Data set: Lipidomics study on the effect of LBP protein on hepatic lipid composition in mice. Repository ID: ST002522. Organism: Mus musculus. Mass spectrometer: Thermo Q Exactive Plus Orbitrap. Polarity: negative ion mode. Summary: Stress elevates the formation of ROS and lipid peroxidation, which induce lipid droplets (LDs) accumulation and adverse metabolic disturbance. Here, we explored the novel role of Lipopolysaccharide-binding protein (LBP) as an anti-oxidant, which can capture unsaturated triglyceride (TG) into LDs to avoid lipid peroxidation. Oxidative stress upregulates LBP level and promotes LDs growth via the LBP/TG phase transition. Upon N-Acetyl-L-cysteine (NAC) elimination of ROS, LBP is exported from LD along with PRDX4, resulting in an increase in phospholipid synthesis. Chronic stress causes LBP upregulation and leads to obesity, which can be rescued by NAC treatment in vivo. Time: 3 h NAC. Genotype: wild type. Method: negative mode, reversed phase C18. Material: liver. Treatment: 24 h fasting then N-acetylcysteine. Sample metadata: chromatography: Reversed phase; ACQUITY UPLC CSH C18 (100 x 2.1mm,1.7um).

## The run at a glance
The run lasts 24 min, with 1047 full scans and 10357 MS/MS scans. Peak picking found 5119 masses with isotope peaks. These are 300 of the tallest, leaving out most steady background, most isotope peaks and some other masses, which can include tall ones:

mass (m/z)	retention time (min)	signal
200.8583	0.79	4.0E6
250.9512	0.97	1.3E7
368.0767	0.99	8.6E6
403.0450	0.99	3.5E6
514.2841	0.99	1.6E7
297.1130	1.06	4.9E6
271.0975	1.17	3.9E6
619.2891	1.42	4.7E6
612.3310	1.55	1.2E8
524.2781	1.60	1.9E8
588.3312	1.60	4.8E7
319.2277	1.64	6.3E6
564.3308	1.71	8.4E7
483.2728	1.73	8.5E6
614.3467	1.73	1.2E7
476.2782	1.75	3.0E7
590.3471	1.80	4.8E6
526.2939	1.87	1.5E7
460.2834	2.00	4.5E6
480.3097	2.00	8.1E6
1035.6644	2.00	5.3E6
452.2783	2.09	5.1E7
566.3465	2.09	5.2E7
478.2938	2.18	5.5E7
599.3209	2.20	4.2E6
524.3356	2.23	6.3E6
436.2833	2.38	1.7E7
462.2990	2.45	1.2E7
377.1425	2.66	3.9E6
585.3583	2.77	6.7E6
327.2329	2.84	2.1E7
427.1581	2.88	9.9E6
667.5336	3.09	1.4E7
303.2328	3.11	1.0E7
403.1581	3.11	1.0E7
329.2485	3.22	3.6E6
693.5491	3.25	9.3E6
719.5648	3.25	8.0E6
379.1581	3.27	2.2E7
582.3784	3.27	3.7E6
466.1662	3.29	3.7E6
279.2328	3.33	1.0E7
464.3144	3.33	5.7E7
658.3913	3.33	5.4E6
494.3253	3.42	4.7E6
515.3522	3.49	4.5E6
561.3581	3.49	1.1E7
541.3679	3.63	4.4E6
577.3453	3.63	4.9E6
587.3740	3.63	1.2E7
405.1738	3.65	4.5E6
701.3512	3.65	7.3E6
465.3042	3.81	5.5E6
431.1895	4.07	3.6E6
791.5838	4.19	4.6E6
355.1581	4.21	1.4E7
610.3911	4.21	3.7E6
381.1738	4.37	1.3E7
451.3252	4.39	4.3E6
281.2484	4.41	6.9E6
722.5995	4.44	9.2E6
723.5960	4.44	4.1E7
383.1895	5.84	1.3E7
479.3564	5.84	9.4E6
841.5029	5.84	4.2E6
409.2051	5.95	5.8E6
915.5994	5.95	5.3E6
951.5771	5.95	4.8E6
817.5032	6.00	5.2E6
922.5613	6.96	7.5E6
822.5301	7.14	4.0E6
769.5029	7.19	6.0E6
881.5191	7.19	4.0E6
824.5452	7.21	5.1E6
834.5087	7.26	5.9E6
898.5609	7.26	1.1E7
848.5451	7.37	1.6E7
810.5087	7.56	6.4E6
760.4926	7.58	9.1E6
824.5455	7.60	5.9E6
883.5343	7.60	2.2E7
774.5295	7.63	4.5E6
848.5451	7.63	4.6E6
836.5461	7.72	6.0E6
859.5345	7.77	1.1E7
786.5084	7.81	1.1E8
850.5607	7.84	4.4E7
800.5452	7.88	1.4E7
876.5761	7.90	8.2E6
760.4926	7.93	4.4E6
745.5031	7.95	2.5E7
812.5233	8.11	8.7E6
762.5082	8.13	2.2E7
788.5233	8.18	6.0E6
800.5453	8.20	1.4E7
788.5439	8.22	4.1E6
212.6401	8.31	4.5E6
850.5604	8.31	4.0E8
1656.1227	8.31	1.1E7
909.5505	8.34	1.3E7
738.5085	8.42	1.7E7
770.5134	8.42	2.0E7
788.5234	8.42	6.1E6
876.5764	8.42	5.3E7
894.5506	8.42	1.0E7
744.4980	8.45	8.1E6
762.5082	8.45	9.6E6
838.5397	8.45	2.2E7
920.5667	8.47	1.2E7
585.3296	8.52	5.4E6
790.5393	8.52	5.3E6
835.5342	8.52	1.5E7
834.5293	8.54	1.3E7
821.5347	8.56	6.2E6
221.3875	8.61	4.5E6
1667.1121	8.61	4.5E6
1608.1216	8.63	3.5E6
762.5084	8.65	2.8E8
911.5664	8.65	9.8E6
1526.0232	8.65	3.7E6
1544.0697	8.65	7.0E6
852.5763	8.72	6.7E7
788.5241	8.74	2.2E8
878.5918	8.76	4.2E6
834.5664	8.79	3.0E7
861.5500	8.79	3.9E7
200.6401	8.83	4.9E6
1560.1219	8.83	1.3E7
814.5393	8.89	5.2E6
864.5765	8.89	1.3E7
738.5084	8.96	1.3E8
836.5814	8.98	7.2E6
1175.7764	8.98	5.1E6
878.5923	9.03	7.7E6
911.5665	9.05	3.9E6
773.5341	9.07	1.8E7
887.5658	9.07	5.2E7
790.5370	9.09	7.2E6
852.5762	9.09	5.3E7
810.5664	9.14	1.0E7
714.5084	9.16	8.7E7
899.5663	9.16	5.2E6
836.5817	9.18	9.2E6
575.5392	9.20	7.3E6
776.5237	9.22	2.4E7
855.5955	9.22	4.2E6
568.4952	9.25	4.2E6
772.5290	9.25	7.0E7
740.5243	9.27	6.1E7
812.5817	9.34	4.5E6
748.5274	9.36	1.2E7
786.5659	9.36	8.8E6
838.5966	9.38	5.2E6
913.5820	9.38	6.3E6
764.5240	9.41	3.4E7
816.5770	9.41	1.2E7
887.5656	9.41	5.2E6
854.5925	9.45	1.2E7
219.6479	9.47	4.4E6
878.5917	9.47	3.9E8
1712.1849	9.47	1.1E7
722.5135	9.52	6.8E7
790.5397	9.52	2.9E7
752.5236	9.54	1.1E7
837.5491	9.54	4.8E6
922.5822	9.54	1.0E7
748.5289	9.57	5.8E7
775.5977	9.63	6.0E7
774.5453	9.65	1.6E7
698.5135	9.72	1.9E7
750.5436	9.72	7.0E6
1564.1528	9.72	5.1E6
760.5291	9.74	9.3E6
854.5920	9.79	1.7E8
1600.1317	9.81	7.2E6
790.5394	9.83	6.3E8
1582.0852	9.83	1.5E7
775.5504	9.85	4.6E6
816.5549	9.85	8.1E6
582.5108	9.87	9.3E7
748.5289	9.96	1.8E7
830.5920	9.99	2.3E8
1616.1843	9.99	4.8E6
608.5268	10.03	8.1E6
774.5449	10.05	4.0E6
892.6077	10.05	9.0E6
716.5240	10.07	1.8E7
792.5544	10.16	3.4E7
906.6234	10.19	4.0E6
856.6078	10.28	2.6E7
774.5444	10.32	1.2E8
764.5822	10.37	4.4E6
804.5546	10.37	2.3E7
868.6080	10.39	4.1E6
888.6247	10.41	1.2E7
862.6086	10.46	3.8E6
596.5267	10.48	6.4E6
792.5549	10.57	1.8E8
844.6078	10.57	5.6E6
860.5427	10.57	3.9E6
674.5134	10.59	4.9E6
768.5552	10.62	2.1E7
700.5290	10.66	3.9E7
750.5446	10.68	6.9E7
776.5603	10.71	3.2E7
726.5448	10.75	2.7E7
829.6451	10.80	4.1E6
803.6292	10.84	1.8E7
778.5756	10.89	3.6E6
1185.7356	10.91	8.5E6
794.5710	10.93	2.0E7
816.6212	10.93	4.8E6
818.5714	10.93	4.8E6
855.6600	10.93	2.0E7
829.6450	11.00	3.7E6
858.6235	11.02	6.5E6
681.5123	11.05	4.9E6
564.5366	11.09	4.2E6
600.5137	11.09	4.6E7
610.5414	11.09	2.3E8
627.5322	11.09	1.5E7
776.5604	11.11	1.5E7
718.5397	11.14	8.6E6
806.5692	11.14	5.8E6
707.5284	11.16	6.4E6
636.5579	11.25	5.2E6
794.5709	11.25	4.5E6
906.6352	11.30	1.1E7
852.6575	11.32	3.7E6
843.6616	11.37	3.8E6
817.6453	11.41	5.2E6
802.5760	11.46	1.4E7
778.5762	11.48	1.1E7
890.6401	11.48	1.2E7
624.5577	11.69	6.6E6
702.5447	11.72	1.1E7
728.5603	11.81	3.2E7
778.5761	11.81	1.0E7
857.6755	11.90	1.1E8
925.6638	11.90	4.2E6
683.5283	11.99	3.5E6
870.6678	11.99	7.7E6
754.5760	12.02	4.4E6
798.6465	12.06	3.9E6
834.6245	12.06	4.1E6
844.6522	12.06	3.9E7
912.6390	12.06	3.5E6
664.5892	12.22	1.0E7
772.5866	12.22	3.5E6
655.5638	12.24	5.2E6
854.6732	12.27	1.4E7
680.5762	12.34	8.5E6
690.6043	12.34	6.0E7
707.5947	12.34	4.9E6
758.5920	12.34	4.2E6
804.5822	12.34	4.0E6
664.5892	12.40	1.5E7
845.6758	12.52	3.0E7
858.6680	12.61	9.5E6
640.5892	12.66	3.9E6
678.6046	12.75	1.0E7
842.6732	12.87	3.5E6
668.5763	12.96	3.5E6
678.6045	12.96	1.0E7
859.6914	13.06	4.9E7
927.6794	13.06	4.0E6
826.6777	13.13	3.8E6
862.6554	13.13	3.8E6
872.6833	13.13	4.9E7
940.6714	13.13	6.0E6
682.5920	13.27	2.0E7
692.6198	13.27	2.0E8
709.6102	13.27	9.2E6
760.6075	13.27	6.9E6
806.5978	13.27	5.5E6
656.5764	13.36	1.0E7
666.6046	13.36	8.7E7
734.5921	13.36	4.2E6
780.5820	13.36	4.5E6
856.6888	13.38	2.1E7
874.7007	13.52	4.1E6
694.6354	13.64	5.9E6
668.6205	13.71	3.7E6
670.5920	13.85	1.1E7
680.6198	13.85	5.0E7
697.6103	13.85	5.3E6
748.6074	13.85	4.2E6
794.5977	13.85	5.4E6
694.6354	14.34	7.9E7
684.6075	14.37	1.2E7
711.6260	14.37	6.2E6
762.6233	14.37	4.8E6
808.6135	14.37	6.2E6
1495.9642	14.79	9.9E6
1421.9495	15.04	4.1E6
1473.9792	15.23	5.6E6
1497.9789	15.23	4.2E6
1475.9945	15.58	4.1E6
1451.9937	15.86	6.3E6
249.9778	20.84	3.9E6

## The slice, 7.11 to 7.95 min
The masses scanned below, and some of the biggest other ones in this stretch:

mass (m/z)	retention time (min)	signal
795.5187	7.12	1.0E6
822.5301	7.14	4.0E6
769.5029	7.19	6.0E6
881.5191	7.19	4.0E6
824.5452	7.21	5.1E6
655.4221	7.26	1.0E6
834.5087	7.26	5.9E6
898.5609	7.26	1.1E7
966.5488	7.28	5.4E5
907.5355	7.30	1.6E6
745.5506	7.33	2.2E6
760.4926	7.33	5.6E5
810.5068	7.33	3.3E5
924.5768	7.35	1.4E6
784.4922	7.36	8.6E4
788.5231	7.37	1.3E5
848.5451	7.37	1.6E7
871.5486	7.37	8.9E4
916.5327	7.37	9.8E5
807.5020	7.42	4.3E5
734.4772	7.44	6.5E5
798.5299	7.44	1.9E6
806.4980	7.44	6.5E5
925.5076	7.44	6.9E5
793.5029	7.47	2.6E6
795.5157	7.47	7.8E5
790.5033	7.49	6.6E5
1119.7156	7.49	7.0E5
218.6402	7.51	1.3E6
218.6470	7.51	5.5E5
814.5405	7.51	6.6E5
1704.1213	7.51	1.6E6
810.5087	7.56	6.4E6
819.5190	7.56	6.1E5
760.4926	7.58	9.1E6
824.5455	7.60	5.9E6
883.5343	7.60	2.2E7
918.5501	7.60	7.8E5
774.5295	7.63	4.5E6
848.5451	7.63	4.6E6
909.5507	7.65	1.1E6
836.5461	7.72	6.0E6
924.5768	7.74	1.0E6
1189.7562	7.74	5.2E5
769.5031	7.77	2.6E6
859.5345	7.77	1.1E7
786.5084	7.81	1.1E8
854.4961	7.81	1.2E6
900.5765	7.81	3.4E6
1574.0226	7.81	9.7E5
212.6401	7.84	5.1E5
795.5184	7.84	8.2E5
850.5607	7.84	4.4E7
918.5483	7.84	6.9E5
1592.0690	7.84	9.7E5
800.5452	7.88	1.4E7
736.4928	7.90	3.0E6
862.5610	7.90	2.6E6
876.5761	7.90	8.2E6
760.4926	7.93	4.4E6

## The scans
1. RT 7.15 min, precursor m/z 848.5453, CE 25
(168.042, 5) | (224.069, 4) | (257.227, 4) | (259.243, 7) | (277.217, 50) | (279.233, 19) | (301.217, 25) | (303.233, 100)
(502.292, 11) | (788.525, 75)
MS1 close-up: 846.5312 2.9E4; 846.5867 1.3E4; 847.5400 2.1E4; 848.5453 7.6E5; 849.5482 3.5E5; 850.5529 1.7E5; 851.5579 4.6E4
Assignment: [M+HCOO]- of PC 38:7, C46H78NO8P (rule-based lipid annotation).
Peaks:
- 168.042 C4H11NO4P-
- 224.069 C7H15NO5P-
- 257.227 C19H29-
- 259.243 C19H31-
- 277.217 C18H29O2-
- 279.233 C18H31O2-
- 301.217 C20H29O2-
- 303.233 C20H31O2-
- 502.292 C25H45NO7P-
- 788.525 C45H75NO8P-

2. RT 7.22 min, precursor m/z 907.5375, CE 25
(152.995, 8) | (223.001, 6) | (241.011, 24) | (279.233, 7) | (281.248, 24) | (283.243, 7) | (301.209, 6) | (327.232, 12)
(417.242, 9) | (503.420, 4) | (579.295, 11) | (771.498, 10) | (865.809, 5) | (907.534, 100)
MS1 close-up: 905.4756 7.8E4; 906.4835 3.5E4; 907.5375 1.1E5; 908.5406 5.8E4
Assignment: Fragments are those of a phosphatidylinositol. Mass fits PI 18:1_22:6, C49H81O13P, as [M-H]-. Double-bond positions are not determined.
Peaks:
- 152.995 C3H6O5P-
- 223.001 C6H8O7P-
- 241.011 C6H10O8P-
- 279.233 C18H31O2-
- 281.248 C18H33O2-
- 283.243 C21H31-
- 327.232 C22H31O2-
- 579.295 C27H48O11P-
- 771.498 C45H72O8P-
- 907.534 precursor

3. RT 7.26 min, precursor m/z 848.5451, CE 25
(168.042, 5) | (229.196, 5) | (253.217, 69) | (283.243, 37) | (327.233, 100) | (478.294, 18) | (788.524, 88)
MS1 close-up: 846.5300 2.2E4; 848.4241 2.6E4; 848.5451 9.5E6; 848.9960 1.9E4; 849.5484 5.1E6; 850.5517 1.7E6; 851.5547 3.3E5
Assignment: [M+HCOO]- of PC 16:1_22:6, C46H78NO8P (rule-based lipid annotation). Double-bond positions are not determined.
Peaks:
- 168.042 C4H11NO4P-
- 229.196 C17H25-
- 253.217 C16H29O2-
- 283.243 C21H31-
- 327.233 C22H31O2-
- 478.294 C23H45NO7P-
- 788.524 C45H75NO8P-

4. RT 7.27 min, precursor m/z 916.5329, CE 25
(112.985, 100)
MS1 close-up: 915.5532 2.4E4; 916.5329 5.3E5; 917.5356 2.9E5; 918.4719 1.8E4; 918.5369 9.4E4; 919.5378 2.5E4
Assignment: Appears at about the same time as scan 1, and together they fit one molecule, C46H78NO8P, as [M+HCOO]- there and [M+HCOO+HCOONa]- here. The ion is then C48H80NNaO12P-.
Peaks:
- 112.985 C2H2NaO4-

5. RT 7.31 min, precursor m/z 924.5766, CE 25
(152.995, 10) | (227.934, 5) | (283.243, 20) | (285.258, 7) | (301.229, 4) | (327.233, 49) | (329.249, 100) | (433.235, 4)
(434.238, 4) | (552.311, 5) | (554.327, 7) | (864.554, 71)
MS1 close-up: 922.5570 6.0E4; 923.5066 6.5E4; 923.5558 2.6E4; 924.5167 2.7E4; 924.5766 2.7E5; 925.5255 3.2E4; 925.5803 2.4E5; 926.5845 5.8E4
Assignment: PC 22:5_22:6, C52H82NO8P, [M+HCOO]-; phosphatidylcholine by its class-specific fragments.
Peaks:
- 152.995 C3H6O5P-
- 283.243 C21H31-
- 285.258 C21H33-
- 327.233 C22H31O2-
- 329.249 C22H33O2-
- 433.235 C21H38O7P-
- 554.327 C36H44NO4-
- 864.554 C51H79NO8P-

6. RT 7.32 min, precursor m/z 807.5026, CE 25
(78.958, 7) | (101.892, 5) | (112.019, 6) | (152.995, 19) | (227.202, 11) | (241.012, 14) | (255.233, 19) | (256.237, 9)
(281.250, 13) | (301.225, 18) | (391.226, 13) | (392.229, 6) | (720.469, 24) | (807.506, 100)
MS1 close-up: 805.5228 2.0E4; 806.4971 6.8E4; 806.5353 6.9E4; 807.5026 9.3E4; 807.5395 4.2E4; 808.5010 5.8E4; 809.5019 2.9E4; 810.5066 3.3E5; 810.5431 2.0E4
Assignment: Ion formula C41H76O13P-; adduct and structure open.

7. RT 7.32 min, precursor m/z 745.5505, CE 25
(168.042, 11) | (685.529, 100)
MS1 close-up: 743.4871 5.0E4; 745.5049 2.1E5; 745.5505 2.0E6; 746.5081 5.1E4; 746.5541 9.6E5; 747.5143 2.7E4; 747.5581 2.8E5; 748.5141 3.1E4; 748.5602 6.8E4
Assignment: SM 34:2;O2, C39H77N2O6P, [M+HCOO]-; sphingomyelin by its class-specific fragments.
Peaks:
- 168.042 C4H11NO4P-
- 685.529 C38H74N2O6P-

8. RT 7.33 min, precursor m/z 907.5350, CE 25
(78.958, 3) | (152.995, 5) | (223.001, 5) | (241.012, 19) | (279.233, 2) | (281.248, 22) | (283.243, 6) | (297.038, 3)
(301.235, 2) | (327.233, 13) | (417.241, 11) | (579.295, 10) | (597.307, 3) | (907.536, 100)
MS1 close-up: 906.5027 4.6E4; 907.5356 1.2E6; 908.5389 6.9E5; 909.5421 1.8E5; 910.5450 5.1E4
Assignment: phosphatidylinositol; PI 18:1_22:6; C49H81O13P; [M-H]-.
Peaks:
- 152.995 C3H6O5P-
- 223.001 C6H8O7P-
- 241.012 C6H10O8P-
- 279.233 C18H31O2-
- 281.248 C18H33O2-
- 283.243 C21H31-
- 297.038 C9H14O9P-
- 327.233 C22H31O2-
- 417.241 C21H38O6P-
- 597.307 C34H45O9-
- 907.536 precursor

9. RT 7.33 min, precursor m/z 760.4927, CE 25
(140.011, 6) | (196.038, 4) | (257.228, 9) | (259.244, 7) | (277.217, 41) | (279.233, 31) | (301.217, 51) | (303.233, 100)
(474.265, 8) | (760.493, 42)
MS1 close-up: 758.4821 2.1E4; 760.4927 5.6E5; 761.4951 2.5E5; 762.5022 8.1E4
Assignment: phosphatidylethanolamine; PE 38:7; C43H72NO8P; [M-H]-.
Peaks:
- 140.011 C2H7NO4P-
- 196.038 C5H11NO5P-
- 257.228 C19H29-
- 259.244 C19H31-
- 277.217 C18H29O2-
- 279.233 C18H31O2-
- 301.217 C20H29O2-
- 303.233 C20H31O2-
- 760.493 precursor

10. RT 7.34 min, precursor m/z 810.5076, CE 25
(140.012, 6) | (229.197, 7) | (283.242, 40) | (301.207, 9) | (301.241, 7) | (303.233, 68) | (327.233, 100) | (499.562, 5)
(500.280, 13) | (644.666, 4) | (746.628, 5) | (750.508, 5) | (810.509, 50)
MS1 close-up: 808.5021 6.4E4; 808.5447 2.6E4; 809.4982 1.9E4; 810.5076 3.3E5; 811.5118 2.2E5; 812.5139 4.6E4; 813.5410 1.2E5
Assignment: Fragments are those of a phosphatidylethanolamine. Mass fits PE 20:4_22:6, C47H74NO8P, as [M-H]-.
Peaks:
- 140.012 C2H7NO4P-
- 229.197 C17H25-
- 283.242 C21H31-
- 303.233 C20H31O2-
- 327.233 C22H31O2-
- 500.280 C32H38NO4-
- 810.509 precursor

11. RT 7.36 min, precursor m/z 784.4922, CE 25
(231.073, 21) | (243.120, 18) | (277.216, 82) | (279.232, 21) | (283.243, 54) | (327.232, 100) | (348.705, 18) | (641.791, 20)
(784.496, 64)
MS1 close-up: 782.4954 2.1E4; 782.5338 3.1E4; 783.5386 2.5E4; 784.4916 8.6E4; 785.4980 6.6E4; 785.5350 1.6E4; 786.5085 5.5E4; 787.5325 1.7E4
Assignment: Likely formula C45H72NO8P ([M-H]-, ion C45H71NO8P-). (p = 0.96). Likely class: Glycerophospholipids.
Peaks:
- 279.232 C18H31O2-
- 283.243 C21H31-
- 327.232 C22H31O2-
- 784.496 precursor

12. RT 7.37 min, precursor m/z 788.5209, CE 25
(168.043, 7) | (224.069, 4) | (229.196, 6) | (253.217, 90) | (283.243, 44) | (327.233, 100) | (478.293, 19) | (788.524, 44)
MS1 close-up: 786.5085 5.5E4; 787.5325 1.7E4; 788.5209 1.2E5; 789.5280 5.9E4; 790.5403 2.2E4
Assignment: Ion formula C45H75NO8P-; adduct and structure open. (p = 0.99). Likely class: Glycerophospholipids.
Peaks:
- 168.043 C4H11NO4P-
- 224.069 C7H15NO5P-
- 229.196 C17H25-
- 253.217 C16H29O2-
- 283.243 C21H31-
- 327.233 C22H31O2-
- 478.293 C23H45NO7P-
- 788.524 precursor

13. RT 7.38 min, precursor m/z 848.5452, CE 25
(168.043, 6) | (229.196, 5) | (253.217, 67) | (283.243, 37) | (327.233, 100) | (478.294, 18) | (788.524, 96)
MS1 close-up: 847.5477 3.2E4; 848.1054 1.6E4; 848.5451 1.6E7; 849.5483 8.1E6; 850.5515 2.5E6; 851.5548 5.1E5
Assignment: Level 3: PC 16:1_22:6 | C46H78NO8P | [M+HCOO]-.
Peaks:
- 168.043 C4H11NO4P-
- 229.196 C17H25-
- 253.217 C16H29O2-
- 283.243 C21H31-
- 327.233 C22H31O2-
- 478.294 C23H45NO7P-
- 788.524 C45H75NO8P-

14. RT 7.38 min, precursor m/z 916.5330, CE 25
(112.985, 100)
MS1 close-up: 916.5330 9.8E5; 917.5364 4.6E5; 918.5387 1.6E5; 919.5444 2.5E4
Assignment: This mass peaks at the same time as that of scan 1, and together they fit one molecule, C46H78NO8P, as [M+HCOO]- there and [M+HCOO+HCOONa]- here. That would make the ion C48H80NNaO12P-.
Peaks:
- 112.985 C2H2NaO4-

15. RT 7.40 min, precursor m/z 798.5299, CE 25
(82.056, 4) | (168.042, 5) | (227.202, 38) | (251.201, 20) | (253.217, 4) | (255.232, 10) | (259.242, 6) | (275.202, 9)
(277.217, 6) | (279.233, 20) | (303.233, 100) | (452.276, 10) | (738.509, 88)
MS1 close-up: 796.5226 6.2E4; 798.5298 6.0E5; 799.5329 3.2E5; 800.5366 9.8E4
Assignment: phosphatidylcholine; PC 34:4; C42H76NO8P; [M+HCOO]-.
Peaks:
- 168.042 C4H11NO4P-
- 227.202 C14H27O2-
- 251.201 C16H27O2-
- 253.217 C16H29O2-
- 259.242 C19H31-
- 275.202 C18H27O2-
- 277.217 C18H29O2-
- 279.233 C18H31O2-
- 303.233 C20H31O2-
- 738.509 C41H73NO8P-

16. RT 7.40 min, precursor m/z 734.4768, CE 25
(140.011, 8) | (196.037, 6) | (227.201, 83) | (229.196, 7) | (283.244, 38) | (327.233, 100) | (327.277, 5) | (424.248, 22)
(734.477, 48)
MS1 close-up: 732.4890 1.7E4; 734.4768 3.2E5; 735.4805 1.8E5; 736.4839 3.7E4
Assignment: Level 3: PE 14:0_22:6 | C41H70NO8P | [M-H]-.
Peaks:
- 140.011 C2H7NO4P-
- 196.037 C5H11NO5P-
- 227.201 C14H27O2-
- 229.196 C17H25-
- 283.244 C21H31-
- 327.233 C22H31O2-
- 734.477 precursor

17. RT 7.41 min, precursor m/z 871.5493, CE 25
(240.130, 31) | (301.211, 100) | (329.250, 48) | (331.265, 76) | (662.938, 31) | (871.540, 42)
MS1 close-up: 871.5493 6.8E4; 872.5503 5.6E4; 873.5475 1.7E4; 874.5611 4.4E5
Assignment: Best ion formula, uncertain: C50H80O10P-. A better scan would help confirm this.

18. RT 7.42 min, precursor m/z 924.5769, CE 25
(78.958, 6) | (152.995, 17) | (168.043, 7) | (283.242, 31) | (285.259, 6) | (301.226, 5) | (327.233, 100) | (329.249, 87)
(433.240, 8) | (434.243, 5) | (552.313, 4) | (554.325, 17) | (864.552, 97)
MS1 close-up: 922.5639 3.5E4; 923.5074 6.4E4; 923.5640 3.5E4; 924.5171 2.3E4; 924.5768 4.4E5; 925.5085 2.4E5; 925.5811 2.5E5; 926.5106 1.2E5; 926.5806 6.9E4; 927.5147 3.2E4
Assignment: Level 3: PC 22:5_22:6 | C52H82NO8P | [M+HCOO]-. Chain lengths come from the fragments; sn-positions and double-bond positions are open.
Peaks:
- 152.995 C3H6O5P-
- 168.043 C4H11NO4P-
- 283.242 C21H31-
- 285.259 C21H33-
- 327.233 C22H31O2-
- 329.249 C22H33O2-
- 554.325 C29H49NO7P-
- 864.552 C51H79NO8P-

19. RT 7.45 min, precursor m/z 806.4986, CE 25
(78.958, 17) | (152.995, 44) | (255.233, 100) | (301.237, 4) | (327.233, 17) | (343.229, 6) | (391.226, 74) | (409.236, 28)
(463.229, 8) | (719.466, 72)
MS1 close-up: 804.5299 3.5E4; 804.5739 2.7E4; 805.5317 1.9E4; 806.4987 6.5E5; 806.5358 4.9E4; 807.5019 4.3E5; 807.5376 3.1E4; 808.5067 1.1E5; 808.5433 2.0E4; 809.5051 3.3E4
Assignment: Lipid: PS 16:0_22:6 (C44H74NO10P, [M-H]-).
Peaks:
- 152.995 C3H6O5P-
- 255.233 C16H31O2-
- 327.233 C22H31O2-
- 343.229 C22H31O3-
- 391.226 C19H36O6P-
- 409.236 C19H38O7P-
- 719.466 C41H68O8P-

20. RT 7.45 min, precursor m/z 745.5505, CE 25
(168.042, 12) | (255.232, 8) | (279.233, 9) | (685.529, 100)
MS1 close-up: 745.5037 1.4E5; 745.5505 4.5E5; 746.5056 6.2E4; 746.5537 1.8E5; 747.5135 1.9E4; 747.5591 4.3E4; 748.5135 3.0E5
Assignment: sphingomyelin; SM 34:2;O2; C39H77N2O6P; [M+HCOO]-.
Peaks:
- 168.042 C4H11NO4P-
- 255.232 C16H31O2-
- 279.233 C18H31O2-
- 685.529 C38H74N2O6P-

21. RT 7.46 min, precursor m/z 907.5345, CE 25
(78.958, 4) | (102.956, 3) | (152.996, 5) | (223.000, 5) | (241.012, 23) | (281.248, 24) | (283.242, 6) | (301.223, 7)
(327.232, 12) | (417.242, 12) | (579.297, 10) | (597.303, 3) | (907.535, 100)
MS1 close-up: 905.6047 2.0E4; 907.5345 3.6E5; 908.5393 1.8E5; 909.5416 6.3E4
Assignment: Level 3: PI 18:1_22:6 | C49H81O13P | [M-H]-.
Peaks:
- 152.996 C3H6O5P-
- 223.000 C6H8O7P-
- 241.012 C6H10O8P-
- 281.248 C18H33O2-
- 283.242 C21H31-
- 417.242 C28H33O3-
- 597.303 C27H50O12P-
- 907.535 precursor

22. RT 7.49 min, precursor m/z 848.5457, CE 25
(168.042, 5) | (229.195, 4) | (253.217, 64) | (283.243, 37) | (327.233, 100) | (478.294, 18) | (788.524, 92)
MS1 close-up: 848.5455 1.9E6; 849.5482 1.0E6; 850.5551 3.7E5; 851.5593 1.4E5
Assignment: Lipid: PC 16:1_22:6 (C46H78NO8P, [M+HCOO]-).
Peaks:
- 229.195 C17H25-
- 253.217 C16H29O2-
- 283.243 C21H31-
- 327.233 C22H31O2-
- 788.524 C45H75NO8P-

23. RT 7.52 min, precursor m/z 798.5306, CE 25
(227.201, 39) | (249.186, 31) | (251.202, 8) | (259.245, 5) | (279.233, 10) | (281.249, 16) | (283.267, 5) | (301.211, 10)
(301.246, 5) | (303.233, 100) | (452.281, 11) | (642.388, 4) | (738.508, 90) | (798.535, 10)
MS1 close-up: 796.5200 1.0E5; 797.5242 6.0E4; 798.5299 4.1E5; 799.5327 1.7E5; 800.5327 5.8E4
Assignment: Fragments are those of a phosphatidylcholine. Mass fits PC 34:4, C42H76NO8P, as [M+HCOO]-.
Peaks:
- 227.201 C14H27O2-
- 249.186 C16H25O2-
- 251.202 C16H27O2-
- 279.233 C18H31O2-
- 281.249 C18H33O2-
- 303.233 C20H31O2-
- 738.508 C41H73NO8P-
- 798.535 precursor

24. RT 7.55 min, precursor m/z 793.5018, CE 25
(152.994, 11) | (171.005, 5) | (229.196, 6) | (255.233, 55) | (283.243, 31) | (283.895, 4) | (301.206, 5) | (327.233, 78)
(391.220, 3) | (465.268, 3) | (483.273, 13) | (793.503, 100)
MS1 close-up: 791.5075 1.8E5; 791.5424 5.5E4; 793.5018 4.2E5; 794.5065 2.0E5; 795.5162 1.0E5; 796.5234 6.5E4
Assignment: [M-H]- of PG 16:0_22:6, C44H75O10P (rule-based lipid annotation).
Peaks:
- 229.196 C17H25-
- 255.233 C16H31O2-
- 283.243 C21H31-
- 327.233 C22H31O2-
- 483.273 C22H44O9P-
- 793.503 precursor

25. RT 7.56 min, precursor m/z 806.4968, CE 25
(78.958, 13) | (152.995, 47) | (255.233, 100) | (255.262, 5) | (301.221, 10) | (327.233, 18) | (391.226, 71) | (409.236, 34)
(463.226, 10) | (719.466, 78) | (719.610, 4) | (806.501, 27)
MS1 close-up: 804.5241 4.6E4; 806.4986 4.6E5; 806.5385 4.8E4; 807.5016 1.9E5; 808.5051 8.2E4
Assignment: Level 3: PS 16:0_22:6 | C44H74NO10P | [M-H]-.
Peaks:
- 152.995 C3H6O5P-
- 255.233 C16H31O2-
- 327.233 C22H31O2-
- 391.226 C19H36O6P-
- 409.236 C19H38O7P-
- 463.226 C25H36O6P-
- 719.466 C41H68O8P-
- 806.501 precursor

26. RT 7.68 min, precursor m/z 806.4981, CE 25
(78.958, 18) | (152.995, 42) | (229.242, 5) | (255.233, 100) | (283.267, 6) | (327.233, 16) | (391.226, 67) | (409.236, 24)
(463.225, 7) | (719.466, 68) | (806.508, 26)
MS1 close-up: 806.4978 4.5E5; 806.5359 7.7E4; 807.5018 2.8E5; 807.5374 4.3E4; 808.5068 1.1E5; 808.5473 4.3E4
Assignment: PS 16:0_22:6, C44H74NO10P, [M-H]-; phosphatidylserine by its class-specific fragments.
Peaks:
- 152.995 C3H6O5P-
- 255.233 C16H31O2-
- 327.233 C22H31O2-
- 391.226 C19H36O6P-
- 409.236 C19H38O7P-
- 463.225 C25H36O6P-
- 719.466 C41H68O8P-

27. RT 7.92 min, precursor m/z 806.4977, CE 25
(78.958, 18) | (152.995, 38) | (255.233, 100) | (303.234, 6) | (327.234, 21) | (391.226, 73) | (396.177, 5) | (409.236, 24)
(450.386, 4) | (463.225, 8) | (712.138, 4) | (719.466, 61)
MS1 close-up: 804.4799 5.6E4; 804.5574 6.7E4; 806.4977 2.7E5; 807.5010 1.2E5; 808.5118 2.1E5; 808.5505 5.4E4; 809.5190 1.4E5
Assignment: Lipid: PS 16:0_22:6 (C44H74NO10P, [M-H]-).
Peaks:
- 152.995 C3H6O5P-
- 255.233 C16H31O2-
- 303.234 C20H31O2-
- 391.226 C19H36O6P-
- 409.236 C19H38O7P-
- 463.225 C25H36O6P-
- 719.466 C41H68O8P-

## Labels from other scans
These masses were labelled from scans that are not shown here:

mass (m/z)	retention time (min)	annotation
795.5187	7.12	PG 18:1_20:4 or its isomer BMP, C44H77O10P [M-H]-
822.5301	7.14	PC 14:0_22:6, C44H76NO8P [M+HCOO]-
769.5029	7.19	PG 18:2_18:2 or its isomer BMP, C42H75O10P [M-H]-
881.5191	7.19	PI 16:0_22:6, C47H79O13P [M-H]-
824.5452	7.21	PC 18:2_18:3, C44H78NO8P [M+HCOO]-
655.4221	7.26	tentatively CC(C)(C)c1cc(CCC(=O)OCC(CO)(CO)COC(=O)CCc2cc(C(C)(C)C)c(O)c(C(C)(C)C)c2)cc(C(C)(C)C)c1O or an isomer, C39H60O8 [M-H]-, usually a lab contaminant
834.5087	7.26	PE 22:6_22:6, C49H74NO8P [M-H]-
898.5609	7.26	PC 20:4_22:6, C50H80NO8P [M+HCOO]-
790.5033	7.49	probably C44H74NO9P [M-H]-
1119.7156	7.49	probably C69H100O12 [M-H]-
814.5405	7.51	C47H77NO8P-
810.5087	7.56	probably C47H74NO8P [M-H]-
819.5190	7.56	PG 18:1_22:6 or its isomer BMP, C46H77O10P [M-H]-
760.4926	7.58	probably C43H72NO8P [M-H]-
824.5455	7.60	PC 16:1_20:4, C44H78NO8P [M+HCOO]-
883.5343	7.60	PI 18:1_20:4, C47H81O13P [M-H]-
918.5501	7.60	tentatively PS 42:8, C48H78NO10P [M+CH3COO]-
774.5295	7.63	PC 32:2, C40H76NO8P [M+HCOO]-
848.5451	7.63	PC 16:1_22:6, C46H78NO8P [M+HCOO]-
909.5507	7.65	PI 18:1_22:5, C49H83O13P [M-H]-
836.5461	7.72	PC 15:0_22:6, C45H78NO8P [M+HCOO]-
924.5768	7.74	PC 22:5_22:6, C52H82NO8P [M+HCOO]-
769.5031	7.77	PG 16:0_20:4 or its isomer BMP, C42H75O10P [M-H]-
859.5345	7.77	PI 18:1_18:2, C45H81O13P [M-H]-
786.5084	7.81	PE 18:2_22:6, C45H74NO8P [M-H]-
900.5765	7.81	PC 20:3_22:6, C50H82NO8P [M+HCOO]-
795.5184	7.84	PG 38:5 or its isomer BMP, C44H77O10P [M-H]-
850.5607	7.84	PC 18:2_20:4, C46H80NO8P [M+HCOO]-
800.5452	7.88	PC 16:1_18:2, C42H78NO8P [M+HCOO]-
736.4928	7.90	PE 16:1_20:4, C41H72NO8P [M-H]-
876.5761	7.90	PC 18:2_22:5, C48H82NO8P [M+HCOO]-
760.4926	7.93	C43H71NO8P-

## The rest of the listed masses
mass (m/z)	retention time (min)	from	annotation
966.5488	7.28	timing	probably [M+HCOO+HCOONa]- of the molecule that gives 898.5609 (PC 20:4_22:6)
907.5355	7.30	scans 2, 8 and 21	PI 18:1_22:6, C49H81O13P [M-H]-
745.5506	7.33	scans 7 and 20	SM 34:2;O2, C39H77N2O6P [M+HCOO]-
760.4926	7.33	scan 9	PE 38:7, C43H72NO8P [M-H]-
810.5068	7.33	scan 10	PE 20:4_22:6, C47H74NO8P [M-H]-
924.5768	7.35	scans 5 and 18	PC 22:5_22:6, C52H82NO8P [M+HCOO]-
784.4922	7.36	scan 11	probably C45H72NO8P [M-H]-
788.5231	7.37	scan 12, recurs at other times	C45H75NO8P- (perhaps background, or a peak's tail)
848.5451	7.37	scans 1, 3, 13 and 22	PC 38:7, C46H78NO8P [M+HCOO]-
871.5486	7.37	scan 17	tentatively C50H80O10P-
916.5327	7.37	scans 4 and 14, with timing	probably [M+HCOO+HCOONa]- of the molecule that gives 848.5451 (PC 38:7)
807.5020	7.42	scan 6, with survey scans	probably an isotope peak of 806.4980, and not the ion that its scan alone suggests
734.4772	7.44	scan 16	PE 14:0_22:6, C41H70NO8P [M-H]-
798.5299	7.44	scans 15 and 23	PC 34:4, C42H76NO8P [M+HCOO]-
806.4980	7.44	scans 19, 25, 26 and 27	PS 16:0_22:6, C44H74NO10P [M-H]-
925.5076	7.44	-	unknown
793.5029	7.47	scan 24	PG 16:0_22:6 or its isomer BMP, C44H75O10P [M-H]-
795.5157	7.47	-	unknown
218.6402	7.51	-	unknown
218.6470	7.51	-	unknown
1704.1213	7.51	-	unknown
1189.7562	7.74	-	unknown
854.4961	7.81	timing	probably [M-H+HCOONa]- of the molecule that gives 786.5084 (PE 18:2_22:6)
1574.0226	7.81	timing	probably [2M-H]- of the molecule that gives 786.5084 (PE 18:2_22:6)
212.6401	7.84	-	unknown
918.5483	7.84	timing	probably [M+HCOO+HCOONa]- of the molecule that gives 850.5607 (PC 18:2_20:4)
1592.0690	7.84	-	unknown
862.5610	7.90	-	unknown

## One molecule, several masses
- At 7.26 min, 2 masses probably come from one molecule, PC 20:4_22:6 (C50H80NO8P): 898.5609 [M+HCOO]- and 966.5488 [M+HCOO+HCOONa]-.
- At 7.37 min, 2 masses probably come from one molecule, PC 38:7 (C46H78NO8P): 848.5451 [M+HCOO]- and 916.5327 [M+HCOO+HCOONa]-.
- At 7.81 min, 3 masses probably come from one molecule, PE 18:2_22:6 (C45H74NO8P): 786.5084 [M-H]-, 854.4961 [M-H+HCOONa]- and 1574.0226 [2M-H]-.
- At 7.84 min, 2 masses probably come from one molecule, PC 18:2_20:4 (C46H80NO8P): 850.5607 [M+HCOO]- and 918.5483 [M+HCOO+HCOONa]-.